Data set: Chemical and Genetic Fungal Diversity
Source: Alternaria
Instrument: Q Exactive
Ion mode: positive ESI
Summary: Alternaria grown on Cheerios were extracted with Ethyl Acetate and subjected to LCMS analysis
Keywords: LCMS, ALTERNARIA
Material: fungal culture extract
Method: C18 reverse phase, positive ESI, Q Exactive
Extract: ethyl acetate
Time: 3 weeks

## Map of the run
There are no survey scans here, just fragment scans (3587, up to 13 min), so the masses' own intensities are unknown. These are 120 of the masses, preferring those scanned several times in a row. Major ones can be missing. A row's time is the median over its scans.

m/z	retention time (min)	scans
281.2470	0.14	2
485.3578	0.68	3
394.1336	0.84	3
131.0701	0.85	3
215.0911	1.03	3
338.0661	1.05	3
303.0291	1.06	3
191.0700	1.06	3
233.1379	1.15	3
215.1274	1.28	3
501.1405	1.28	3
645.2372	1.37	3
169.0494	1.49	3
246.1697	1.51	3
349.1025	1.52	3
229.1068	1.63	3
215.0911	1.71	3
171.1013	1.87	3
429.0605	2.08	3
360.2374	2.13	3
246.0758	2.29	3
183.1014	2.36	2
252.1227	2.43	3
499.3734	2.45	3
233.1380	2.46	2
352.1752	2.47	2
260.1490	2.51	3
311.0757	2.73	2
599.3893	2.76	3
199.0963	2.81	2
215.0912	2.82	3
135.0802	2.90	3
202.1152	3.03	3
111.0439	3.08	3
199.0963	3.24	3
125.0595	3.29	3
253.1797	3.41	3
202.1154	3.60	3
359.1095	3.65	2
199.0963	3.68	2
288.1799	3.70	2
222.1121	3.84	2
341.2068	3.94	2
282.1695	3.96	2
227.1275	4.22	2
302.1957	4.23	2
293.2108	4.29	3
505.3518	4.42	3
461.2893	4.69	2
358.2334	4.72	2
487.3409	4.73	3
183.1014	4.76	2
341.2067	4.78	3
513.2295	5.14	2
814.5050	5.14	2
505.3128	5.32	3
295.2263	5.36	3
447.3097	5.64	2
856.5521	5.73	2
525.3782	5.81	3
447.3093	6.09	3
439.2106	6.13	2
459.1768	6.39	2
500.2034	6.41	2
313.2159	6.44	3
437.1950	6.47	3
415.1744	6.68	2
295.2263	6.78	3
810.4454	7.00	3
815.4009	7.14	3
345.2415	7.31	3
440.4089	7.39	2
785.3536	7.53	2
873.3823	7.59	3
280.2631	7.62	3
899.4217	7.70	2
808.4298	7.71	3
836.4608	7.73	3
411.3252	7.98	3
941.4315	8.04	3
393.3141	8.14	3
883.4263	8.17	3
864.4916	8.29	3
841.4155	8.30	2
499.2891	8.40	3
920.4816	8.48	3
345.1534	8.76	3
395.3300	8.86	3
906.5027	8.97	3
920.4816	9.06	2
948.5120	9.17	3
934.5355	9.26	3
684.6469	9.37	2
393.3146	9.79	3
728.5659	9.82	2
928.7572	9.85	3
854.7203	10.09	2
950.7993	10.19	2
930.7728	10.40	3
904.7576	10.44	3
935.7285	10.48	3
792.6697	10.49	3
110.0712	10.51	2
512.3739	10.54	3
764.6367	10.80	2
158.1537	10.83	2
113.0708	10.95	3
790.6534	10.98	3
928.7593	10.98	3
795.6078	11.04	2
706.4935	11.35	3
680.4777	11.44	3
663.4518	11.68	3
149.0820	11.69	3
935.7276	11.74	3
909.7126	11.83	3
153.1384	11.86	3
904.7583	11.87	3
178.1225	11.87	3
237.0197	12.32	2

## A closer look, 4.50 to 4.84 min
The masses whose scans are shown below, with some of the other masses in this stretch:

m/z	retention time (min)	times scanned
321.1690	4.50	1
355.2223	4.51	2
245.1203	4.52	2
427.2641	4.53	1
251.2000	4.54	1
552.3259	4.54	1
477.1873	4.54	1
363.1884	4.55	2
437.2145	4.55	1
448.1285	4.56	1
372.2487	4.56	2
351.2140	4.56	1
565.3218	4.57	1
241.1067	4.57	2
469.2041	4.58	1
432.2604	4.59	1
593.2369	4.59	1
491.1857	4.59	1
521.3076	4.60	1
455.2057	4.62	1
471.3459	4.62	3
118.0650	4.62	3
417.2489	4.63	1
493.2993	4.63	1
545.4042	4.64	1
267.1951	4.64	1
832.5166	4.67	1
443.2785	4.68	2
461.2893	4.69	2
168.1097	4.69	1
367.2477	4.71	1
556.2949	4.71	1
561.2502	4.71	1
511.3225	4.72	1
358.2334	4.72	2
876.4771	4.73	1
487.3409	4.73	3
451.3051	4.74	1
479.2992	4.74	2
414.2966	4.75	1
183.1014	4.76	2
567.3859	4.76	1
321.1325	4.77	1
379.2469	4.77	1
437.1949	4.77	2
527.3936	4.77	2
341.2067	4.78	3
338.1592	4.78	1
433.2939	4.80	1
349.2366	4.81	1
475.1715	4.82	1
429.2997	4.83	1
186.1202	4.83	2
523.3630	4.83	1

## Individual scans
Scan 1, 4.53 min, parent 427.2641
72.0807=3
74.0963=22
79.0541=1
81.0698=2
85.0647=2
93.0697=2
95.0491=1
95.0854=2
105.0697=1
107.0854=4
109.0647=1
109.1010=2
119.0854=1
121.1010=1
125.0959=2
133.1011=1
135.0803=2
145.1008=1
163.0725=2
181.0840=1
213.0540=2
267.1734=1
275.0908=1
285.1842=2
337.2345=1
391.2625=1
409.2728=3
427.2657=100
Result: Tentative composition C21H40NaO7+. This ion alone may not settle the call.

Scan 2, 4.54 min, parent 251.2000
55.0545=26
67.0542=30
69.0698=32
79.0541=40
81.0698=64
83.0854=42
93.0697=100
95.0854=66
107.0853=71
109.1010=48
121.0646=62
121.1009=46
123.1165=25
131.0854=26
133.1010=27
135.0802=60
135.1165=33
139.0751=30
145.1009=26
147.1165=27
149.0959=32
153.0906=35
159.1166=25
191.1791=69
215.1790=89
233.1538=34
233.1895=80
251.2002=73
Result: The ion is C16H27O2+.
Annotated peaks: 251.2002 C16H27O2+ precursor | 233.1895 C16H25O+ | 215.1790 C16H23+ | 191.1791 C14H23+ | 153.0906 C9H13O2+ | 149.0959 C10H13O+ | 147.1165 C11H15+ | 139.0751 C8H11O2+ | 135.1165 C10H15+ | 135.0802 C9H11O+ | 133.1010 C10H13+ | 131.0854 C10H11+ | 123.1165 C9H15+ | 121.0646 C8H9O+ | 109.1010 C8H13+ | 107.0853 C8H11+ | 95.0854 C7H11+ | 93.0697 C7H9+ | 83.0854 C6H11+ | 81.0698 C6H9+ | 79.0541 C6H7+ | 69.0698 C5H9+ | 67.0542 C5H7+ | 55.0545 C4H7+

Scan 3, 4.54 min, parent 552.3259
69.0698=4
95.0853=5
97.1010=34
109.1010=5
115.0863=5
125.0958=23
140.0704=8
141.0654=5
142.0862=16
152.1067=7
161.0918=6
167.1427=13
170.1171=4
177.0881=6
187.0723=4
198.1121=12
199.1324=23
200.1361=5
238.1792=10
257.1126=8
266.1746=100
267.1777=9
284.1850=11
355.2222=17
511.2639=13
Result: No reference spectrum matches. Ranked ion formulas (unconfirmed): C28H46N3O8+, score 0.08. Fragments with one fitting formula: 167.1427 C11H19O+, 161.0918 C6H13N2O3+, 152.1067 C9H14NO+, 142.0862 C7H12NO2+, 140.0704 C7H10NO2+, 125.0958 C8H13O+, 115.0863 C5H11N2O+, 97.1010 C7H13+, 95.0853 C7H11+.

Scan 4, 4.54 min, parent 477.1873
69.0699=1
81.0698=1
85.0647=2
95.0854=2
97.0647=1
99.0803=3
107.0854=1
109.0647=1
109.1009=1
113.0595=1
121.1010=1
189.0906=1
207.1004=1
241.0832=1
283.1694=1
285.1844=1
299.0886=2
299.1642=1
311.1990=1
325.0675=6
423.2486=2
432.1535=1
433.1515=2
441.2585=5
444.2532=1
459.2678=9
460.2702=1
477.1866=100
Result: Tentative composition C26H30NaO7+. This ion alone may not settle the call.
Annotated peaks: 477.1866 C26H30NaO7+ precursor | 325.0675 C16H14NaO6+ | 299.1642 C19H23O3+ | 299.0886 C15H16NaO5+ | 285.1844 C19H25O2+ | 283.1694 C19H23O2+ | 241.0832 C13H14NaO3+ | 207.1004 C12H15O3+ | 189.0906 C12H13O2+ | 113.0595 C6H9O2+ | 109.1009 C8H13+ | 109.0647 C7H9O+ | 107.0854 C8H11+ | 99.0803 C6H11O+ | 97.0647 C6H9O+ | 95.0854 C7H11+ | 85.0647 C5H9O+ | 81.0698 C6H9+ | 69.0699 C5H9+

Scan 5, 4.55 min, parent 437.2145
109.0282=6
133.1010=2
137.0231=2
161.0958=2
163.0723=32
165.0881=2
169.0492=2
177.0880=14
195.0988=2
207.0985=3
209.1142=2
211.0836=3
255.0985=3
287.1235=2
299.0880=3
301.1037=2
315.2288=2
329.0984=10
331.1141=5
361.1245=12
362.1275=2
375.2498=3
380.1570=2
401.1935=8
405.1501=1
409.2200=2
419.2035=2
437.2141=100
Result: Likely Tentoxin, CC(C)CC1NC(=O)C(C)N(C)C(=O)CNC(=O)C(=Cc2ccccc2)N(C)C1=O or a close isomer (C22H30N4O4, [M+Na]+). This scan alone may not settle the call.
Annotated peaks: 437.2141 C22H30N4NaO4+ precursor | 419.2035 C22H28N4NaO3+ | 409.2200 C21H30N4NaO3+ | 380.1570 C19H23N3NaO4+ | 255.0985 C14H16NaO3+ | 211.0836 C11H12N2NaO+ | 209.1142 C10H18NaO3+ | 207.0985 C10H16NaO3+ | 195.0988 C9H16NaO3+ | 177.0880 C9H14NaO2+ | 165.0881 C8H14NaO2+ | 163.0723 C8H12NaO2+ | 161.0958 C11H13O+ | 137.0231 C7H5O3+ | 133.1010 C10H13+ | 109.0282 C6H5O2+

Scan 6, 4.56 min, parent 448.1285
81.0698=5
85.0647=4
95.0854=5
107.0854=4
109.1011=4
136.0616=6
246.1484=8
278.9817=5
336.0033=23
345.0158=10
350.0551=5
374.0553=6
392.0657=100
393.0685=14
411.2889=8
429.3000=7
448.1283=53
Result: Likely metal adduct ion.

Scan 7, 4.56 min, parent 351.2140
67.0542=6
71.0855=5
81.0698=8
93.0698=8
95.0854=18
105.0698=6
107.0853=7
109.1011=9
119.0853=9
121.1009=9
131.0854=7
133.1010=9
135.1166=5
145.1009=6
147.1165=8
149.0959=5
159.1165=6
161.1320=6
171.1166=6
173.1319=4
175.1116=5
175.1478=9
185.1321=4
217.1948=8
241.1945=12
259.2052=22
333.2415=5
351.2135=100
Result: C18H32NaO5+; most likely C18H32O5 as [M+Na]+. No structure assigned.
Annotated peaks: 351.2135 C18H32NaO5+ precursor | 259.2052 C18H27O+ | 217.1948 C16H25+ | 185.1321 C14H17+ | 175.1478 C13H19+ | 175.1116 C12H15O+ | 173.1319 C13H17+ | 171.1166 C13H15+ | 161.1320 C12H17+ | 159.1165 C12H15+ | 149.0959 C10H13O+ | 147.1165 C11H15+ | 145.1009 C11H13+ | 135.1166 C10H15+ | 133.1010 C10H13+ | 131.0854 C10H11+ | 119.0853 C9H11+ | 109.1011 C8H13+ | 107.0853 C8H11+ | 105.0698 C8H9+ | 95.0854 C7H11+ | 93.0698 C7H9+ | 81.0698 C6H9+ | 71.0855 C5H11+ | 67.0542 C5H7+

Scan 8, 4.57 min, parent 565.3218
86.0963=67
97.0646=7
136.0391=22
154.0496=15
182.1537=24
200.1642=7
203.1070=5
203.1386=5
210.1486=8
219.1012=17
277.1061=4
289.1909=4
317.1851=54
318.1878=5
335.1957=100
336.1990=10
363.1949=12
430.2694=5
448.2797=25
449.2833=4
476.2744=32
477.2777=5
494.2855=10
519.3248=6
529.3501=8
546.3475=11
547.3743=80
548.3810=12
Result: C28H45N4O8+; most likely C28H44N4O8 as [M+H]+. No structure assigned.
Annotated peaks: 494.2855 C25H40N3O7+ | 476.2744 C25H38N3O6+ | 448.2797 C24H38N3O5+ | 430.2694 C24H36N3O4+ | 335.1957 C18H27N2O4+ | 317.1851 C18H25N2O3+ | 289.1909 C17H25N2O2+ | 277.1061 C15H17O5+ | 219.1012 C13H15O3+ | 210.1486 C12H20NO2+ | 203.1386 C9H19N2O3+ | 203.1070 C13H15O2+ | 200.1642 C11H22NO2+ | 182.1537 C11H20NO+ | 154.0496 C7H8NO3+ | 136.0391 C7H6NO2+ | 97.0646 C6H9O+ | 86.0963 C5H12N+

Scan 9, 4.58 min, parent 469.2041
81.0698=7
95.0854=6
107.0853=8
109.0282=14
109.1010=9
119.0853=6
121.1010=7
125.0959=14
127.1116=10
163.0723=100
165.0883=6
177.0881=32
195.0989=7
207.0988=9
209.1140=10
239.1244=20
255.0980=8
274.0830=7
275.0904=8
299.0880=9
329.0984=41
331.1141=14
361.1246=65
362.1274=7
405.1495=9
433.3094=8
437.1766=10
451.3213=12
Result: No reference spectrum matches. No formula scored well. Fragments with one fitting formula: 127.1116 C8H15O+, 125.0959 C8H13O+, 119.0853 C9H11+, 109.1010 C8H13+, 109.0282 C6H5O2+, 107.0853 C8H11+, 95.0854 C7H11+, 81.0698 C6H9+.

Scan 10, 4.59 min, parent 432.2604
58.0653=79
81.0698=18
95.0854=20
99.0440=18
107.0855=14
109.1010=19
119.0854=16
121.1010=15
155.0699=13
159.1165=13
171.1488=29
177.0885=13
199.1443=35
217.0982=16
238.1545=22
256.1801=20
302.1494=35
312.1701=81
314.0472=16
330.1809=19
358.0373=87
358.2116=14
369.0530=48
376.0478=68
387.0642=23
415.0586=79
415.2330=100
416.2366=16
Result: Appears at about the same time as scan 5, and the two masses fit one molecule, C22H30N4O4, as [M+Na]+ there and [M+NH4]+ here. Tentatively Tentoxin, CC(C)CC1NC(=O)C(C)N(C)C(=O)CNC(=O)C(=Cc2ccccc2)N(C)C1=O or a related isomer (C22H30N4O4, [M+NH4]+). Likely class: Carboxylic acids and derivatives.
Annotated peaks: 415.2330 C22H31N4O4+ | 358.2116 C20H28N3O3+ | 330.1809 C18H24N3O3+ | 312.1701 C18H22N3O2+ | 302.1494 C16H20N3O3+ | 256.1801 C16H22N3+ | 238.1545 C12H20N3O2+ | 199.1443 C10H19N2O2+ | 177.0885 C9H11N3O+• | 171.1488 C9H19N2O+ | 159.1165 C12H15+ | 155.0699 C8H11O3+ | 119.0854 C9H11+ | 109.1010 C8H13+ | 107.0855 C8H11+ | 99.0440 C5H7O2+ | 95.0854 C7H11+ | 81.0698 C6H9+ | 58.0653 C3H8N+

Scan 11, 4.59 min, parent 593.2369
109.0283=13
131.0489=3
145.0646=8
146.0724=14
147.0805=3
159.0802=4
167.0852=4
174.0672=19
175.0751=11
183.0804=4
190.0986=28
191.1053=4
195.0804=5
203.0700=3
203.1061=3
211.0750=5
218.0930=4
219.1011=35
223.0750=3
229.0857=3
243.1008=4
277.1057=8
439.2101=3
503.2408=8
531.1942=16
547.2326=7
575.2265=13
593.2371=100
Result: Formula only (level 4): ion C33H37O10+; adduct uncertain.
Annotated peaks: 593.2371 C33H37O10+ precursor | 575.2265 C33H35O9+ | 547.2326 C32H35O8+ | 503.2408 C31H35O6+ | 439.2101 C26H31O6+ | 277.1057 C15H17O5+ | 243.1008 C15H15O3+ | 229.0857 C14H13O3+ | 223.0750 C15H11O2+ | 219.1011 C13H15O3+ | 218.0930 C13H14O3+• | 211.0750 C14H11O2+ | 203.1061 C13H15O2+ | 203.0700 C12H11O3+ | 195.0804 C14H11O+ | 190.0986 C12H14O2+• | 183.0804 C13H11O+ | 175.0751 C11H11O2+ | 174.0672 C11H10O2+• | 167.0852 C13H11+ | 159.0802 C11H11O+ | 147.0805 C10H11O+ | 146.0724 C10H10O+• | 145.0646 C10H9O+ | 131.0489 C9H7O+ | 109.0283 C6H5O2+

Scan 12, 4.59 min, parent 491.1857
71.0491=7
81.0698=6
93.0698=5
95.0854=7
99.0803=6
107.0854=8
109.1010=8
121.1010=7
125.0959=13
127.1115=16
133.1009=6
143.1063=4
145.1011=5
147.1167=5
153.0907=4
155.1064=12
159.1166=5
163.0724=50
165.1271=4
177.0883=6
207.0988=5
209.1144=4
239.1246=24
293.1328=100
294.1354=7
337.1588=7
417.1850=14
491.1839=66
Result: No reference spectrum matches. No formula scored well. Precursor loses C2H2O3 to 417.1850. Fragments with one fitting formula: 155.1064 C9H15O2+, 147.1167 C11H15+, 133.1009 C10H13+, 127.1115 C8H15O+, 125.0959 C8H13O+, 109.1010 C8H13+, 107.0854 C8H11+, 99.0803 C6H11O+, 95.0854 C7H11+, 81.0698 C6H9+, 71.0491 C4H7O+.

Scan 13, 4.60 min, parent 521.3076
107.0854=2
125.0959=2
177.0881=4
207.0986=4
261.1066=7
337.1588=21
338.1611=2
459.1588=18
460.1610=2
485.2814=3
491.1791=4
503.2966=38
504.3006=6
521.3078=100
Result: Tentative composition C27H46NaO8+.

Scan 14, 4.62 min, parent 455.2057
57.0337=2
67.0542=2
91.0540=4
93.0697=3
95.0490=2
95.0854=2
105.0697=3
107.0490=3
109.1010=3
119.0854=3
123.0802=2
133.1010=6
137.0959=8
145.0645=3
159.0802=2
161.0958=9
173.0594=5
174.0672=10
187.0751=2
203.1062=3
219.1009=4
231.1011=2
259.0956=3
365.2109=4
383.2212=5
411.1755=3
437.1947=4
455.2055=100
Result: The ion is C26H31O7+.
Annotated peaks: 455.2055 C26H31O7+ precursor | 437.1947 C26H29O6+ | 383.2212 C24H31O4+ | 365.2109 C24H29O3+ | 259.0956 C15H15O4+ | 231.1011 C14H15O3+ | 219.1009 C13H15O3+ | 203.1062 C13H15O2+ | 187.0751 C12H11O2+ | 174.0672 C11H10O2+• | 173.0594 C11H9O2+ | 161.0958 C11H13O+ | 159.0802 C11H11O+ | 145.0645 C10H9O+ | 137.0959 C9H13O+ | 133.1010 C10H13+ | 123.0802 C8H11O+ | 119.0854 C9H11+ | 109.1010 C8H13+ | 107.0490 C7H7O+ | 105.0697 C8H9+ | 95.0854 C7H11+ | 95.0490 C6H7O+ | 93.0697 C7H9+ | 91.0540 C7H7+ | 67.0542 C5H7+ | 57.0337 C3H5O+

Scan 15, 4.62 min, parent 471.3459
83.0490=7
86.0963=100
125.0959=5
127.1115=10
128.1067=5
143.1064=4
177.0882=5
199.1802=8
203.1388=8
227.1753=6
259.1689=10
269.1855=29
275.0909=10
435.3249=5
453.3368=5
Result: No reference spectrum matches. No formula scored well. Fragments with one fitting formula: 127.1115 C8H15O+, 125.0959 C8H13O+, 86.0963 C5H12N+, 83.0490 C5H7O+. Commonly read as 86.0963 (leucine or isoleucine immonium), though other structures fit.

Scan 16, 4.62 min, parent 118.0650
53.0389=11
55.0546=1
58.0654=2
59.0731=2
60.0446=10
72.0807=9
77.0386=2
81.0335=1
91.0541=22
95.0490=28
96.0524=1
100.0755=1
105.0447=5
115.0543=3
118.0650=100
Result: The ion is C8H8N+. This scan alone may not settle the call.

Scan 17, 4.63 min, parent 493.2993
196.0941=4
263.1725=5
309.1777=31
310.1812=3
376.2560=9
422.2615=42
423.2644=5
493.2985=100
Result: C23H42N4NaO6+; most likely C23H42N4O6 as [M+Na]+. No structure assigned.
Annotated peaks: 493.2985 C23H42N4NaO6+ precursor | 422.2615 C20H37N3NaO5+ | 376.2560 C19H35N3NaO3+ | 309.1777 C14H26N2NaO4+ | 263.1725 C13H24N2NaO2+ | 196.0941 C8H15NNaO3+

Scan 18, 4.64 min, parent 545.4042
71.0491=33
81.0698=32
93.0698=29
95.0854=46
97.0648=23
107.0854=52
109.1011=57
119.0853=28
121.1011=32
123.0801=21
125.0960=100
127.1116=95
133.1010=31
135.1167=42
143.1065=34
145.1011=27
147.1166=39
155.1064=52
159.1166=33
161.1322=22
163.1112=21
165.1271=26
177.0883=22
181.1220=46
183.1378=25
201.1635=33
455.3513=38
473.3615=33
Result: The ion is C30H57O8+. This ion alone may not settle the call.
Annotated peaks: 473.3615 C30H49O4+ | 455.3513 C30H47O3+ | 201.1635 C15H21+ | 183.1378 C11H19O2+ | 181.1220 C11H17O2+ | 165.1271 C11H17O+ | 163.1112 C11H15O+ | 161.1322 C12H17+ | 159.1166 C12H15+ | 155.1064 C9H15O2+ | 147.1166 C11H15+ | 145.1011 C11H13+ | 143.1065 C8H15O2+ | 135.1167 C10H15+ | 133.1010 C10H13+ | 127.1116 C8H15O+ | 125.0960 C8H13O+ | 123.0801 C8H11O+ | 119.0853 C9H11+ | 109.1011 C8H13+ | 107.0854 C8H11+ | 97.0648 C6H9O+ | 95.0854 C7H11+ | 93.0698 C7H9+ | 81.0698 C6H9+ | 71.0491 C4H7O+

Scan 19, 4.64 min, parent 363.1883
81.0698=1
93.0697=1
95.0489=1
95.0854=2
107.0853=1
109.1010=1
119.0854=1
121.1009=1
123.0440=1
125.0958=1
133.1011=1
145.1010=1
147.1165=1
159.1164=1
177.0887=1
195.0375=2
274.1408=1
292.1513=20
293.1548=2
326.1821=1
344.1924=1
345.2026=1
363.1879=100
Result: C17H28N2NaO5+; most likely C17H28N2O5 as [M+Na]+. No structure assigned. Likely class: Carboxylic acids and derivatives.
Annotated peaks: 363.1879 C17H28N2NaO5+ precursor | 292.1513 C14H23NNaO4+ | 274.1408 C14H21NNaO3+ | 195.0375 C6H8N2NaO4+ | 177.0887 C9H14NaO2+ | 159.1164 C12H15+ | 147.1165 C11H15+ | 145.1010 C11H13+ | 133.1011 C10H13+ | 125.0958 C8H13O+ | 123.0440 C7H7O2+ | 119.0854 C9H11+ | 109.1010 C8H13+ | 107.0853 C8H11+ | 95.0854 C7H11+ | 95.0489 C6H7O+ | 93.0697 C7H9+ | 81.0698 C6H9+
Structure candidates for C17H28N2O5 [M+Na]+, most likely first: CCCCCCC=CC=C(CCCC(=O)NC(C)C(=O)O)[N+](=O)[O-] (in silico) (14%) | CC(NC(=O)C(N)CC(=O)OC1C2(C)CCC(C2)C1(C)C)C(=O)O (3%) | other (83%)

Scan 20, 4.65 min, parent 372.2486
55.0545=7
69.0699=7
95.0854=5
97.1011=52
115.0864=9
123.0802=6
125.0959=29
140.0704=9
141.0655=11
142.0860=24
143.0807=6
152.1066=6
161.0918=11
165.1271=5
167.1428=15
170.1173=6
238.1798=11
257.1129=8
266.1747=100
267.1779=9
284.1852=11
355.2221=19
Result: C18H34N3O5+; most likely C18H30N2O5 as [M+NH4]+. No structure assigned.
Annotated peaks: 355.2221 C18H31N2O5+ | 284.1852 C15H26NO4+ | 266.1747 C15H24NO3+ | 257.1129 C11H17N2O5+ | 238.1798 C14H24NO2+ | 170.1173 C9H16NO2+ | 167.1428 C11H19O+ | 165.1271 C11H17O+ | 161.0918 C6H13N2O3+ | 152.1066 C9H14NO+ | 143.0807 C6H11N2O2+ | 142.0860 C7H12NO2+ | 141.0655 C6H9N2O2+ | 140.0704 C7H10NO2+ | 125.0959 C8H13O+ | 123.0802 C8H11O+ | 115.0864 C5H11N2O+ | 97.1011 C7H13+ | 95.0854 C7H11+ | 69.0699 C5H9+ | 55.0545 C4H7+

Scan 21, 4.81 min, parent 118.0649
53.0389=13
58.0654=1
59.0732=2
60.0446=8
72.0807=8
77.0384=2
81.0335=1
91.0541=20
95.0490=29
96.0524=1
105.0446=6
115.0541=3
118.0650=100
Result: The ion is C8H8N+. This scan alone may not settle the call.

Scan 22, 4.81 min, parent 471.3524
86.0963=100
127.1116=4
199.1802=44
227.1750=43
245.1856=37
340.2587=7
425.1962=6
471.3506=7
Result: C24H47N4O5+; most likely C24H46N4O5 as [M+H]+. No structure assigned.
Annotated peaks: 471.3506 C24H47N4O5+ precursor | 340.2587 C18H34N3O3+ | 245.1856 C12H25N2O3+ | 227.1750 C12H23N2O2+ | 199.1802 C11H23N2O+ | 127.1116 C8H15O+ | 86.0963 C5H12N+

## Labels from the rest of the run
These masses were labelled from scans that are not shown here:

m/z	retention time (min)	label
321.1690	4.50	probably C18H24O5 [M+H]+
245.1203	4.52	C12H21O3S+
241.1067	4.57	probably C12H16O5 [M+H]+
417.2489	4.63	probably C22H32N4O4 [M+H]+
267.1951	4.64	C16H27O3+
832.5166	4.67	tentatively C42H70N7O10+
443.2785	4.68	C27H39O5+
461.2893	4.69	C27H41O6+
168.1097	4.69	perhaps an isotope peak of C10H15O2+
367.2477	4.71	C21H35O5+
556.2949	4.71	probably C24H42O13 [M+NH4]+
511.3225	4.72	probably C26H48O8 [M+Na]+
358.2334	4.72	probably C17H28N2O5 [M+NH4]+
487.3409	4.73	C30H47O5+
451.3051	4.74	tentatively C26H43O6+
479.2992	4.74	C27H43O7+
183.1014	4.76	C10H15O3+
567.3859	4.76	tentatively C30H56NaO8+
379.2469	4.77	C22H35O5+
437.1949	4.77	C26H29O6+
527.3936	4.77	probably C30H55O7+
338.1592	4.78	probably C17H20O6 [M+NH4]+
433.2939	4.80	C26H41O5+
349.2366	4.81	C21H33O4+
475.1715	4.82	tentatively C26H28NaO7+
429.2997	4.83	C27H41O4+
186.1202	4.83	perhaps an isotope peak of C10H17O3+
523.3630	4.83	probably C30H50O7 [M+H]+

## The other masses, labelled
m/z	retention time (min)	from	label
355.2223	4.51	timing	probably [M+H]+ of the molecule that gives 372.2487 (C18H30N2O5)
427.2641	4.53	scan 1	tentatively C21H40NaO7+
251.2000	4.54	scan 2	C16H27O2+
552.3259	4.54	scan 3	unknown
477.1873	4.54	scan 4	tentatively C26H30NaO7+
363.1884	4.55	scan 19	probably C17H28N2O5 [M+Na]+
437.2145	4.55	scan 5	likely Tentoxin or an isomer, C22H30N4O4 [M+Na]+
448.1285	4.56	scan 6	probably a metal adduct ion
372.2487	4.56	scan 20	probably C18H30N2O5 [M+NH4]+
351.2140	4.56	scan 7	probably C18H32O5 [M+Na]+
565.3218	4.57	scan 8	probably C28H44N4O8 [M+H]+
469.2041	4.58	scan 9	unknown
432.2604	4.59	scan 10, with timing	probably [M+NH4]+ of the molecule that gives 437.2145 (likely Tentoxin or an isomer)
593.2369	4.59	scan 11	C33H37O10+
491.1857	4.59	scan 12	unknown
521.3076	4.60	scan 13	tentatively C27H46NaO8+
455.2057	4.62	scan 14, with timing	C26H31O7+, though it may just be [M+K]+ of the molecule that gives 417.2489 (C22H32N4O4)
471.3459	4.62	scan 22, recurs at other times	probably C24H46N4O5 [M+H]+ (perhaps background, or a peak's tail)
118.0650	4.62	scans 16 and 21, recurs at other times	probably C8H8N+ (perhaps background, or a peak's tail)
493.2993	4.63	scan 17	probably C23H42N4O6 [M+Na]+
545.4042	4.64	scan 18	probably C30H57O8+
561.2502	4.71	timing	probably [M+Na]+ of the molecule that gives 556.2949 (C24H42O13)
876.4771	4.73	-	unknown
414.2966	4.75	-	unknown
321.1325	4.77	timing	probably [M+H]+ of the molecule that gives 338.1592 (C17H20O6)
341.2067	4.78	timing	probably [M+H]+ of the molecule that gives 358.2334 (C17H28N2O5)

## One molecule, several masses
- At 4.55 min, 2 masses probably come from one molecule, likely Tentoxin or an isomer (C22H30N4O4): 437.2145 [M+Na]+ and 432.2604 [M+NH4]+.
- At 4.56 min, 2 masses probably come from one molecule, C18H30N2O5: 372.2487 [M+NH4]+ and 355.2223 [M+H]+.
- At 4.71 min, 2 masses probably come from one molecule, C24H42O13: 556.2949 [M+NH4]+ and 561.2502 [M+Na]+.
- At 4.72 min, 2 masses probably come from one molecule, C17H28N2O5: 358.2334 [M+NH4]+ and 341.2067 [M+H]+.
- At 4.78 min, 2 masses probably come from one molecule, C17H20O6: 338.1592 [M+NH4]+ and 321.1325 [M+H]+.